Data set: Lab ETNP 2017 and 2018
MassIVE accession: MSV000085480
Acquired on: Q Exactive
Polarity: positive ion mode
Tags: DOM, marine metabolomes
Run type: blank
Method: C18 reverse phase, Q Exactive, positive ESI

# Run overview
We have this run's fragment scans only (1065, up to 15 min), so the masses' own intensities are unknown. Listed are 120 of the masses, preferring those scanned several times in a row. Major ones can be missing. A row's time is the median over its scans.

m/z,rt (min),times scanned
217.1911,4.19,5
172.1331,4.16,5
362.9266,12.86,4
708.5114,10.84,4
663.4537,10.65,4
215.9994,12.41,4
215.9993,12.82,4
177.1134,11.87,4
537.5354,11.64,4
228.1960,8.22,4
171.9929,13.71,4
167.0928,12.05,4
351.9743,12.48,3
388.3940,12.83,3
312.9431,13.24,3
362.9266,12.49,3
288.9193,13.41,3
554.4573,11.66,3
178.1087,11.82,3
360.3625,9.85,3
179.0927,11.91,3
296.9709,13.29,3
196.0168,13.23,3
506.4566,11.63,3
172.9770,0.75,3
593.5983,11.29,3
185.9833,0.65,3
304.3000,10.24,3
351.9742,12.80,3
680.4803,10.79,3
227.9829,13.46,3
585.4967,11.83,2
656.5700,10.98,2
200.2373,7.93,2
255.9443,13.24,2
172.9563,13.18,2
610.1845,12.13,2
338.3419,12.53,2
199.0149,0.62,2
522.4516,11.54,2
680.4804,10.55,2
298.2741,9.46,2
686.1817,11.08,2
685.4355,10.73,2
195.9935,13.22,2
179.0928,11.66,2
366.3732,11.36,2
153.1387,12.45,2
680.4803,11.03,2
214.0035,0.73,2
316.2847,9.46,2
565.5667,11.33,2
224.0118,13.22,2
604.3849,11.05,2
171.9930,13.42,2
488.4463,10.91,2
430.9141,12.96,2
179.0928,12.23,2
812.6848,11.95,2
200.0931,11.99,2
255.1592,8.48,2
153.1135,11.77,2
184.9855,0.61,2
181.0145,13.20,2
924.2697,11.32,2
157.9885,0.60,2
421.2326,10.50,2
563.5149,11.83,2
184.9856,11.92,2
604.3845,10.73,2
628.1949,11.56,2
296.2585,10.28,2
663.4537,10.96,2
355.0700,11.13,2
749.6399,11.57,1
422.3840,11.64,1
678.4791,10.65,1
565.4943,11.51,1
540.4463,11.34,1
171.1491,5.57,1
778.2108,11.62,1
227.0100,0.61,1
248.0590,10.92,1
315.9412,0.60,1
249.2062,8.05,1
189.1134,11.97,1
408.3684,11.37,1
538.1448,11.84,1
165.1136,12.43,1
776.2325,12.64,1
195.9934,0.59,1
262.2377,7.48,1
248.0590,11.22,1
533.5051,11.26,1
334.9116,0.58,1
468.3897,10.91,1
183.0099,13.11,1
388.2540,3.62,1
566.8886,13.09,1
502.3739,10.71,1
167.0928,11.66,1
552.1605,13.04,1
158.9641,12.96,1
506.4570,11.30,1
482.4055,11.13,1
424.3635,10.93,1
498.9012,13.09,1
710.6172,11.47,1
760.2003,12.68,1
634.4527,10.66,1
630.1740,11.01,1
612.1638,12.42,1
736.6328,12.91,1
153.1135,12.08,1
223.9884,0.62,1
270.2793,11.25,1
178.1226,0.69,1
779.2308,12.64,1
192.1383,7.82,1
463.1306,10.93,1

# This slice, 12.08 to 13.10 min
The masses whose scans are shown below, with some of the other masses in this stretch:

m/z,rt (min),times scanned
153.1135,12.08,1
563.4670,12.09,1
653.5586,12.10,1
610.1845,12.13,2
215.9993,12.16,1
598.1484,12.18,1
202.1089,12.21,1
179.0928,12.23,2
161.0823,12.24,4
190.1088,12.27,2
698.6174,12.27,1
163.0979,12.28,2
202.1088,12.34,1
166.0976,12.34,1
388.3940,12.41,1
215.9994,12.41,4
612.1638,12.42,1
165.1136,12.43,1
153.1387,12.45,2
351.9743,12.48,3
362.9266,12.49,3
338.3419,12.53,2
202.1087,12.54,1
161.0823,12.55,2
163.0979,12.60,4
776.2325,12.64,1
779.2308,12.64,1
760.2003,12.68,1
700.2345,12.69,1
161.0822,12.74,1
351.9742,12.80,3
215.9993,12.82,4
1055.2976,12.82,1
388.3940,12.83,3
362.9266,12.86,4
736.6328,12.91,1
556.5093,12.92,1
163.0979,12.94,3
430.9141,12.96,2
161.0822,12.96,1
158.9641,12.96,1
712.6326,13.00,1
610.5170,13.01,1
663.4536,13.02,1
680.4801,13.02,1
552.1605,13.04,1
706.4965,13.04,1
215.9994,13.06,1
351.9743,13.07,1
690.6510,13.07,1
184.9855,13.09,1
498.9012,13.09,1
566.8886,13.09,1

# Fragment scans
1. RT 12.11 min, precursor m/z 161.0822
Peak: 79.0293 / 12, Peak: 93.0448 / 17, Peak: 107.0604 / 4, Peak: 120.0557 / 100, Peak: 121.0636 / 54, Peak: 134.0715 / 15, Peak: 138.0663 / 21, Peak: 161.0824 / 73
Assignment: Ion formula C8H9N4+; adduct and structure open.
Assigned peaks:
- 161.0824 C8H9N4+ precursor
- 134.0715 C7H8N3+ (loss of HCN)
- 121.0636 C6H7N3+•
- 120.0557 C6H6N3+ (loss of C2H3N)
- 107.0604 C6H7N2+ (loss of C2H2N2)
- 93.0448 C5H5N2+ (loss of C3H4N2)
- 79.0293 C4H3N2+ (loss of C4H6N2)

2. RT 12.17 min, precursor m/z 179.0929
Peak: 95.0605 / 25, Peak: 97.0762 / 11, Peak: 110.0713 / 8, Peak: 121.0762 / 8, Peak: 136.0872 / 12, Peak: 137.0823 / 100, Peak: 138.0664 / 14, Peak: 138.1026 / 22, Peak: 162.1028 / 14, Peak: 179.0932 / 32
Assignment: Ion formula C8H11N4O+; adduct and structure open.
Assigned peaks:
- 179.0932 C8H11N4O+ precursor
- 138.0664 C6H8N3O+ (loss of C2H3N)
- 137.0823 C6H9N4+ (loss of C2H2O)
- 136.0872 C7H10N3+ (loss of HNCO)
- 121.0762 C7H9N2+ (loss of CH2N2O)
- 110.0713 C5H8N3+ (loss of C3H3NO)
- 97.0762 C5H9N2+ (loss of C3H2N2O)
- 95.0605 C5H7N2+ (loss of C3H4N2O)

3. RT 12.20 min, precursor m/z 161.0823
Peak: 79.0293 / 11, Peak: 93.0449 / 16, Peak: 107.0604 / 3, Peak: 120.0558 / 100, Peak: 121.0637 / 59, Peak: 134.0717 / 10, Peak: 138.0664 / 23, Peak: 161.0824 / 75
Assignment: Ion formula C8H9N4+; adduct and structure open.
Assigned peaks:
- 161.0824 C8H9N4+ precursor
- 134.0717 C7H8N3+ (loss of HCN)
- 121.0637 C6H7N3+•
- 120.0558 C6H6N3+ (loss of C2H3N)
- 93.0449 C5H5N2+ (loss of C3H4N2)
- 79.0293 C4H3N2+ (loss of C4H6N2)

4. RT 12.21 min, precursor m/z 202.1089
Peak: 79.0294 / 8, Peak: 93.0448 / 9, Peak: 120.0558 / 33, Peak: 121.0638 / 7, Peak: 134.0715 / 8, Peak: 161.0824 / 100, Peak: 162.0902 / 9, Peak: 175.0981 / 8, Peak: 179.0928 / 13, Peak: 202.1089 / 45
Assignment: Ion formula C10H12N5+; adduct and structure open.
Assigned peaks:
- 202.1089 C10H12N5+ precursor
- 175.0981 C9H11N4+ (loss of HCN)
- 161.0824 C8H9N4+ (loss of C2H3N)
- 134.0715 C7H8N3+ (loss of C3H4N2)
- 120.0558 C6H6N3+ (loss of C4H6N2)
- 93.0448 C5H5N2+
- 79.0294 C4H3N2+

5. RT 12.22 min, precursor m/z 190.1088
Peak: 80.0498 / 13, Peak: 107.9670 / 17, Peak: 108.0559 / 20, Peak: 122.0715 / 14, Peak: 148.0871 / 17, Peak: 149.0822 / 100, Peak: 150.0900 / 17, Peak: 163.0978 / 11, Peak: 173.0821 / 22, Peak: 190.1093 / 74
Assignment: Ion formula C9H12N5+; adduct and structure open.
Assigned peaks:
- 190.1093 C9H12N5+ precursor
- 173.0821 C9H9N4+ (loss of NH3)
- 163.0978 C8H11N4+ (loss of HCN)
- 150.0900 C7H10N4+•
- 149.0822 C7H9N4+ (loss of C2H3N)
- 148.0871 C8H10N3+ (loss of CH2N2)
- 122.0715 C6H8N3+ (loss of C3H4N2)
- 108.0559 C5H6N3+ (loss of C4H6N2)
- 80.0498 C5H6N+

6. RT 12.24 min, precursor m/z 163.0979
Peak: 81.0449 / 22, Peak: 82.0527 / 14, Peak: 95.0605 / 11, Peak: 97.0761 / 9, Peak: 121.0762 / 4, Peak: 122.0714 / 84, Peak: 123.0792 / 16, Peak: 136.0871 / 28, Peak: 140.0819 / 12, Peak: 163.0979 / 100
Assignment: Ion formula C8H11N4+; adduct and structure open.
Assigned peaks:
- 163.0979 C8H11N4+ precursor
- 136.0871 C7H10N3+ (loss of HCN)
- 123.0792 C6H9N3+•
- 122.0714 C6H8N3+ (loss of C2H3N)
- 121.0762 C7H9N2+ (loss of CH2N2)
- 97.0761 C5H9N2+ (loss of C3H2N2)
- 95.0605 C5H7N2+ (loss of C3H4N2)
- 81.0449 C4H5N2+ (loss of C4H6N2)

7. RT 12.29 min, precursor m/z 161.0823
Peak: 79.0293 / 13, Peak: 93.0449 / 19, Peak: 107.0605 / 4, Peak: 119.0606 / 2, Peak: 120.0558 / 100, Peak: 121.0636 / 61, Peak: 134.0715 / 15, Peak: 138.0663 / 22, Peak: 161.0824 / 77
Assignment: Ion formula C8H9N4+; adduct and structure open.
Assigned peaks:
- 161.0824 C8H9N4+ precursor
- 134.0715 C7H8N3+ (loss of HCN)
- 121.0636 C6H7N3+•
- 120.0558 C6H6N3+ (loss of C2H3N)
- 107.0605 C6H7N2+ (loss of C2H2N2)
- 93.0449 C5H5N2+ (loss of C3H4N2)
- 79.0293 C4H3N2+ (loss of C4H6N2)

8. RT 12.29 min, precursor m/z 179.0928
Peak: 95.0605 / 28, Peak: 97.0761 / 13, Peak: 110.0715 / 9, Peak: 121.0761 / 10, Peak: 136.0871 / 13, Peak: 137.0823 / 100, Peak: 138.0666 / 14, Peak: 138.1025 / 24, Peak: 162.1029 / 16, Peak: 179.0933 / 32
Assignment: Ion formula C8H11N4O+; adduct and structure open.
Assigned peaks:
- 179.0933 C8H11N4O+ precursor
- 138.0666 C6H8N3O+ (loss of C2H3N)
- 137.0823 C6H9N4+ (loss of C2H2O)
- 136.0871 C7H10N3+ (loss of HNCO)
- 121.0761 C7H9N2+ (loss of CH2N2O)
- 110.0715 C5H8N3+ (loss of C3H3NO)
- 97.0761 C5H9N2+ (loss of C3H2N2O)
- 95.0605 C5H7N2+ (loss of C3H4N2O)

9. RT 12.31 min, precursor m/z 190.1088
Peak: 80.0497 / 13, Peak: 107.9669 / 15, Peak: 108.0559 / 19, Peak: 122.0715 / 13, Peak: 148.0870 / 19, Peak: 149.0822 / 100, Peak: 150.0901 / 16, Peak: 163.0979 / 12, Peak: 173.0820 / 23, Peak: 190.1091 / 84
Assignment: Ion formula C9H12N5+; adduct and structure open.
Assigned peaks:
- 190.1091 C9H12N5+ precursor
- 173.0820 C9H9N4+ (loss of NH3)
- 163.0979 C8H11N4+ (loss of HCN)
- 150.0901 C7H10N4+•
- 149.0822 C7H9N4+ (loss of C2H3N)
- 148.0870 C8H10N3+ (loss of CH2N2)
- 122.0715 C6H8N3+ (loss of C3H4N2)
- 108.0559 C5H6N3+ (loss of C4H6N2)
- 80.0497 C5H6N+

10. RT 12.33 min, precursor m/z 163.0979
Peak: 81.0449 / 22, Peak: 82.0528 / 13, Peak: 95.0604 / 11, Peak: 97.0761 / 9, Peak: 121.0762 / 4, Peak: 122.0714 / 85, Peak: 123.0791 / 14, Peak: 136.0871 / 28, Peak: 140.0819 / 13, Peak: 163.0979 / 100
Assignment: Ion formula C8H11N4+; adduct and structure open.
Assigned peaks:
- 163.0979 C8H11N4+ precursor
- 136.0871 C7H10N3+ (loss of HCN)
- 123.0791 C6H9N3+•
- 122.0714 C6H8N3+ (loss of C2H3N)
- 121.0762 C7H9N2+ (loss of CH2N2)
- 97.0761 C5H9N2+ (loss of C3H2N2)
- 95.0604 C5H7N2+ (loss of C3H4N2)
- 81.0449 C4H5N2+ (loss of C4H6N2)

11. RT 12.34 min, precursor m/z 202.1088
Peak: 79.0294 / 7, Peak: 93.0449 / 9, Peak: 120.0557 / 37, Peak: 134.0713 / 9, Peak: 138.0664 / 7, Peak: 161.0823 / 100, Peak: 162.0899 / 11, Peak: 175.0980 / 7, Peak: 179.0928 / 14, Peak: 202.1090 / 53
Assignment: Ion formula C10H12N5+; adduct and structure open.
Assigned peaks:
- 202.1090 C10H12N5+ precursor
- 175.0980 C9H11N4+ (loss of HCN)
- 162.0899 C8H10N4+•
- 161.0823 C8H9N4+ (loss of C2H3N)
- 134.0713 C7H8N3+ (loss of C3H4N2)
- 120.0557 C6H6N3+ (loss of C4H6N2)
- 93.0449 C5H5N2+
- 79.0294 C4H3N2+

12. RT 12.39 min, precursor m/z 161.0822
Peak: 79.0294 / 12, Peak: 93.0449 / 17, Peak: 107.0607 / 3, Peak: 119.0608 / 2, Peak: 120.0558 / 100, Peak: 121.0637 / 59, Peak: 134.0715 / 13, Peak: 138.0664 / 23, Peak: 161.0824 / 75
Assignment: Ion formula C8H9N4+; adduct and structure open.
Assigned peaks:
- 161.0824 C8H9N4+ precursor
- 134.0715 C7H8N3+ (loss of HCN)
- 121.0637 C6H7N3+•
- 120.0558 C6H6N3+ (loss of C2H3N)
- 93.0449 C5H5N2+ (loss of C3H4N2)
- 79.0294 C4H3N2+ (loss of C4H6N2)

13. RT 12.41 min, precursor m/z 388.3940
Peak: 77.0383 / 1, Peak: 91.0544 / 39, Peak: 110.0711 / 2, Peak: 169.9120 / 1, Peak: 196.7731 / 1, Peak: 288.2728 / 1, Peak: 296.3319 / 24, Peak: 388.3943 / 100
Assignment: Ion formula C27H50N+; adduct and structure open. Class: Benzene and substituted derivatives.
Assigned peaks:
- 388.3943 C27H50N+ precursor
- 296.3319 C20H42N+ (loss of C7H8)
- 91.0544 C7H7+

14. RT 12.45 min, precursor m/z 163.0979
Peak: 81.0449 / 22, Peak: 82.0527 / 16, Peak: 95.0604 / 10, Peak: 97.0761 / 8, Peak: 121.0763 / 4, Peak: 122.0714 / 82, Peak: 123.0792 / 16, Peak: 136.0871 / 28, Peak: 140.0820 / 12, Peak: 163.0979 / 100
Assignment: Ion formula C8H11N4+; adduct and structure open.
Assigned peaks:
- 163.0979 C8H11N4+ precursor
- 136.0871 C7H10N3+ (loss of HCN)
- 123.0792 C6H9N3+•
- 122.0714 C6H8N3+ (loss of C2H3N)
- 121.0763 C7H9N2+ (loss of CH2N2)
- 97.0761 C5H9N2+ (loss of C3H2N2)
- 95.0604 C5H7N2+ (loss of C3H4N2)
- 81.0449 C4H5N2+ (loss of C4H6N2)

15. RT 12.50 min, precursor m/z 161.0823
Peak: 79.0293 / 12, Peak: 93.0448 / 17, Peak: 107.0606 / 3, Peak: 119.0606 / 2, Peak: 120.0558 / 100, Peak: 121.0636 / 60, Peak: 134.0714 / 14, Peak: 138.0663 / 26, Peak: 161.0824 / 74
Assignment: Ion formula C8H9N4+; adduct and structure open.
Assigned peaks:
- 161.0824 C8H9N4+ precursor
- 134.0714 C7H8N3+ (loss of HCN)
- 121.0636 C6H7N3+•
- 120.0558 C6H6N3+ (loss of C2H3N)
- 93.0448 C5H5N2+ (loss of C3H4N2)
- 79.0293 C4H3N2+ (loss of C4H6N2)

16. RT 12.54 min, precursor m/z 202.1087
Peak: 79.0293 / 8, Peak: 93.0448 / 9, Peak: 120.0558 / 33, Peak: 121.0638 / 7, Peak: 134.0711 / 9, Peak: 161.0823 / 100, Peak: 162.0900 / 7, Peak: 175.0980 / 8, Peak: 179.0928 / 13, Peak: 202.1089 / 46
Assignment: Ion formula C10H12N5+; adduct and structure open.
Assigned peaks:
- 202.1089 C10H12N5+ precursor
- 175.0980 C9H11N4+ (loss of HCN)
- 161.0823 C8H9N4+ (loss of C2H3N)
- 134.0711 C7H8N3+ (loss of C3H4N2)
- 120.0558 C6H6N3+ (loss of C4H6N2)
- 93.0448 C5H5N2+
- 79.0293 C4H3N2+

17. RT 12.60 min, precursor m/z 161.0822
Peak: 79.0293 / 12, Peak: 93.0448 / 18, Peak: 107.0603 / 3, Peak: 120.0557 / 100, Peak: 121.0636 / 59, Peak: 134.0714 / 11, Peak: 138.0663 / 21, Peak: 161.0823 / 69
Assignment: Ion formula C8H9N4+; adduct and structure open.
Assigned peaks:
- 161.0823 C8H9N4+ precursor
- 134.0714 C7H8N3+ (loss of HCN)
- 121.0636 C6H7N3+•
- 120.0557 C6H6N3+ (loss of C2H3N)
- 93.0448 C5H5N2+ (loss of C3H4N2)
- 79.0293 C4H3N2+ (loss of C4H6N2)

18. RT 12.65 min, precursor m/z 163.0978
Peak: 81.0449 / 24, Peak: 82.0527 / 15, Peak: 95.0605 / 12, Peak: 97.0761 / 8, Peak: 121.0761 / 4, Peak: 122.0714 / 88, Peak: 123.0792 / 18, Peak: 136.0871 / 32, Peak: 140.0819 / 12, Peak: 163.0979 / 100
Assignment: Ion formula C8H11N4+; adduct and structure open.
Assigned peaks:
- 163.0979 C8H11N4+ precursor
- 136.0871 C7H10N3+ (loss of HCN)
- 123.0792 C6H9N3+•
- 122.0714 C6H8N3+ (loss of C2H3N)
- 121.0761 C7H9N2+ (loss of CH2N2)
- 97.0761 C5H9N2+ (loss of C3H2N2)
- 95.0605 C5H7N2+ (loss of C3H4N2)
- 81.0449 C4H5N2+ (loss of C4H6N2)

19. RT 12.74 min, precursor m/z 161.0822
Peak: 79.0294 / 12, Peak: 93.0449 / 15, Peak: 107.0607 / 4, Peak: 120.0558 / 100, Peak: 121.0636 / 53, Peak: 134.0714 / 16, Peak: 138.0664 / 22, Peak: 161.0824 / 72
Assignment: Ion formula C8H9N4+; adduct and structure open.
Assigned peaks:
- 161.0824 C8H9N4+ precursor
- 134.0714 C7H8N3+ (loss of HCN)
- 121.0636 C6H7N3+•
- 120.0558 C6H6N3+ (loss of C2H3N)
- 107.0607 C6H7N2+ (loss of C2H2N2)
- 93.0449 C5H5N2+ (loss of C3H4N2)
- 79.0294 C4H3N2+ (loss of C4H6N2)

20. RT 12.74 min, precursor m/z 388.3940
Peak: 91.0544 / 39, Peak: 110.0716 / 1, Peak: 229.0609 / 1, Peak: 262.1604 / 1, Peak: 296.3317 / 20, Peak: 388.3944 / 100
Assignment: Ion formula C27H50N+; adduct and structure open. Class: Benzene and substituted derivatives.
Assigned peaks:
- 388.3944 C27H50N+ precursor
- 296.3317 C20H42N+ (loss of C7H8)
- 91.0544 C7H7+

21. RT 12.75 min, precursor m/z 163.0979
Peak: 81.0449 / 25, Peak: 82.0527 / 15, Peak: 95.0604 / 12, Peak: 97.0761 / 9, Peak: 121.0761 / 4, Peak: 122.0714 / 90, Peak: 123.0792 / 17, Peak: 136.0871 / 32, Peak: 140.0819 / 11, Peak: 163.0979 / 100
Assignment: Ion formula C8H11N4+; adduct and structure open.
Assigned peaks:
- 163.0979 C8H11N4+ precursor
- 136.0871 C7H10N3+ (loss of HCN)
- 123.0792 C6H9N3+•
- 122.0714 C6H8N3+ (loss of C2H3N)
- 121.0761 C7H9N2+ (loss of CH2N2)
- 97.0761 C5H9N2+ (loss of C3H2N2)
- 95.0604 C5H7N2+ (loss of C3H4N2)
- 81.0449 C4H5N2+ (loss of C4H6N2)

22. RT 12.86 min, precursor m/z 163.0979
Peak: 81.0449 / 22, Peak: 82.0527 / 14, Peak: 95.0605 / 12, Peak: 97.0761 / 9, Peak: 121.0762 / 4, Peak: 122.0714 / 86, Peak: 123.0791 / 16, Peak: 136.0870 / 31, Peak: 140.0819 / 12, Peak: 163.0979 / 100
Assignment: Ion formula C8H11N4+; adduct and structure open.
Assigned peaks:
- 163.0979 C8H11N4+ precursor
- 136.0870 C7H10N3+ (loss of HCN)
- 123.0791 C6H9N3+•
- 122.0714 C6H8N3+ (loss of C2H3N)
- 121.0762 C7H9N2+ (loss of CH2N2)
- 97.0761 C5H9N2+ (loss of C3H2N2)
- 95.0605 C5H7N2+ (loss of C3H4N2)
- 81.0449 C4H5N2+ (loss of C4H6N2)

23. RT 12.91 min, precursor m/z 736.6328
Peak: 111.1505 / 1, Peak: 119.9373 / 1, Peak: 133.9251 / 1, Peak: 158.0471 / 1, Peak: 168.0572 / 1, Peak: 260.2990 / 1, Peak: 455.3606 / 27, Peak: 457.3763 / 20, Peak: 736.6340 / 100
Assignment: Tentative formulas, best first: C40H87N3O6P+, score 0.36. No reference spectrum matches.

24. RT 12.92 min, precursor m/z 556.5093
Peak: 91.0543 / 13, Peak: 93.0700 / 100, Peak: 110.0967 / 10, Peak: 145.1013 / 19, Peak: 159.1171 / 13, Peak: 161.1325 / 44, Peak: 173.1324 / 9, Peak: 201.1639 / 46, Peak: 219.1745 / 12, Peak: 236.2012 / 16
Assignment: Formula only (level 4): ion C37H66NO2+; adduct uncertain.
Assigned peaks:
- 236.2012 C15H26NO+
- 219.1745 C15H23O+
- 201.1639 C15H21+
- 173.1324 C13H17+
- 161.1325 C12H17+
- 159.1171 C12H15+
- 145.1013 C11H13+
- 110.0967 C7H12N+
- 93.0700 C7H9+
- 91.0543 C7H7+

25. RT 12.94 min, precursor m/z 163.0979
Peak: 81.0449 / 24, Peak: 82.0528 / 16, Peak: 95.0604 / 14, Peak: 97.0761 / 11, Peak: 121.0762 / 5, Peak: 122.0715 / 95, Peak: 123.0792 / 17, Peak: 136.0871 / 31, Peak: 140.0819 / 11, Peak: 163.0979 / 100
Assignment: Ion formula C8H11N4+; adduct and structure open.
Assigned peaks:
- 163.0979 C8H11N4+ precursor
- 136.0871 C7H10N3+ (loss of HCN)
- 123.0792 C6H9N3+•
- 122.0715 C6H8N3+ (loss of C2H3N)
- 121.0762 C7H9N2+ (loss of CH2N2)
- 97.0761 C5H9N2+ (loss of C3H2N2)
- 95.0604 C5H7N2+ (loss of C3H4N2)
- 81.0449 C4H5N2+ (loss of C4H6N2)

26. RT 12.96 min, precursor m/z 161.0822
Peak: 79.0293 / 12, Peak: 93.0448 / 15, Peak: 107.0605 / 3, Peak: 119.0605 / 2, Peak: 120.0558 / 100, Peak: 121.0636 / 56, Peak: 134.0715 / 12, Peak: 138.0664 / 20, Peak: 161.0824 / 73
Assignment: Ion formula C8H9N4+; adduct and structure open.
Assigned peaks:
- 161.0824 C8H9N4+ precursor
- 134.0715 C7H8N3+ (loss of HCN)
- 121.0636 C6H7N3+•
- 120.0558 C6H6N3+ (loss of C2H3N)
- 93.0448 C5H5N2+ (loss of C3H4N2)
- 79.0293 C4H3N2+ (loss of C4H6N2)

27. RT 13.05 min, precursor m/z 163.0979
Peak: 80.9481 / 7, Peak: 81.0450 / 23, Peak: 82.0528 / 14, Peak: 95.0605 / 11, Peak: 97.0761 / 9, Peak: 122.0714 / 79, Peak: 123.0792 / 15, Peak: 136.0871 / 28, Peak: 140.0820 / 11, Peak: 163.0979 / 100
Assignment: Ion formula C8H11N4+; adduct and structure open.
Assigned peaks:
- 163.0979 C8H11N4+ precursor
- 136.0871 C7H10N3+ (loss of HCN)
- 123.0792 C6H9N3+•
- 122.0714 C6H8N3+ (loss of C2H3N)
- 97.0761 C5H9N2+ (loss of C3H2N2)
- 95.0605 C5H7N2+ (loss of C3H4N2)
- 81.0450 C4H5N2+ (loss of C4H6N2)

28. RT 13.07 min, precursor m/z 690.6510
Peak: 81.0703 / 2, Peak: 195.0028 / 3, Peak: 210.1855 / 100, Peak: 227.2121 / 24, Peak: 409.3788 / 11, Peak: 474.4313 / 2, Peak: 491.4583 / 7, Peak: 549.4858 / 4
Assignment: Tentative formulas, best first: C43H84N3O3+, score 0.37. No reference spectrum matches.

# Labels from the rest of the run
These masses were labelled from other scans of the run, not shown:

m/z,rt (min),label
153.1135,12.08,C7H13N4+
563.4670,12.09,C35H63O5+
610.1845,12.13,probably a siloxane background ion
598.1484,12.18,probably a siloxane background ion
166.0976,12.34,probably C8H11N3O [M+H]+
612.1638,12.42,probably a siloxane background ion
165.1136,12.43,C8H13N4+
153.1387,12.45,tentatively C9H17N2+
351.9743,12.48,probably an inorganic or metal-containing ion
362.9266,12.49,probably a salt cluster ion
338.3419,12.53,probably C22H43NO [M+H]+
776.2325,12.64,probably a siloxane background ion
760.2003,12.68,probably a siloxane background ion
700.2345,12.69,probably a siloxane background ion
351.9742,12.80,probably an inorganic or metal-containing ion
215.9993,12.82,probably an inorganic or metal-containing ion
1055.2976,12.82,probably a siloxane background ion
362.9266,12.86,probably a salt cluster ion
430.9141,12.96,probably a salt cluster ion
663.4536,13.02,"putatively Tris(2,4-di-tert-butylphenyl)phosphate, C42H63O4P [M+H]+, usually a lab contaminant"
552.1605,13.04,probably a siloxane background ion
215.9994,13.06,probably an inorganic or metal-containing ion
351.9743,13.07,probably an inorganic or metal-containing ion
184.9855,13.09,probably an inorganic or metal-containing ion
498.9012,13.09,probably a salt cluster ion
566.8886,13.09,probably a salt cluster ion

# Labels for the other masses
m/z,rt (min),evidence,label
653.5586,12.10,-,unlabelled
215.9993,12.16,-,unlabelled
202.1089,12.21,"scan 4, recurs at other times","C10H12N5+ (perhaps background, or a peak's tail)"
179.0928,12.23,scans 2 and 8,C8H11N4O+
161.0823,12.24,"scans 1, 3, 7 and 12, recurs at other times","C8H9N4+ (perhaps background, or a peak's tail)"
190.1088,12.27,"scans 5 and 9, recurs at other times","C9H12N5+ (perhaps background, or a peak's tail)"
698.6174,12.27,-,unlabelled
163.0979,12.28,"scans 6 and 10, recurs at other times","C8H11N4+ (perhaps background, or a peak's tail)"
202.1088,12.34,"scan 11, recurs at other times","C10H12N5+ (perhaps background, or a peak's tail)"
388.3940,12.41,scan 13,C27H50N+
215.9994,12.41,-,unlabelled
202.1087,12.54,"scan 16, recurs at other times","C10H12N5+ (perhaps background, or a peak's tail)"
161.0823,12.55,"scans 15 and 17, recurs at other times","C8H9N4+ (perhaps background, or a peak's tail)"
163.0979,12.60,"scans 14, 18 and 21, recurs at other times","C8H11N4+ (perhaps background, or a peak's tail)"
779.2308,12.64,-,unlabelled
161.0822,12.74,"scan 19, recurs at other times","C8H9N4+ (perhaps background, or a peak's tail)"
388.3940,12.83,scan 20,C27H50N+
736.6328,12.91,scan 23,unlabelled
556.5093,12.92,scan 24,C37H66NO2+
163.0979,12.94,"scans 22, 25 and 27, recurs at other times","C8H11N4+ (perhaps background, or a peak's tail)"
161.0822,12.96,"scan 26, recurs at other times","C8H9N4+ (perhaps background, or a peak's tail)"
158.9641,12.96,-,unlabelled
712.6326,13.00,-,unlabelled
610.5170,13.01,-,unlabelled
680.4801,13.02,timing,"probably [M+NH4]+ of the molecule that gives 663.4536 (putatively Tris(2,4-di-tert-butylphenyl)phosphate), usually a lab contaminant"
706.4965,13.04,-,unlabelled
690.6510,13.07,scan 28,unlabelled

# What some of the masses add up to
- At 13.02 min, 2 masses probably come from one molecule, putatively Tris(2,4-di-tert-butylphenyl)phosphate (C42H63O4P), usually a lab contaminant: 663.4536 [M+H]+ and 680.4801 [M+NH4]+.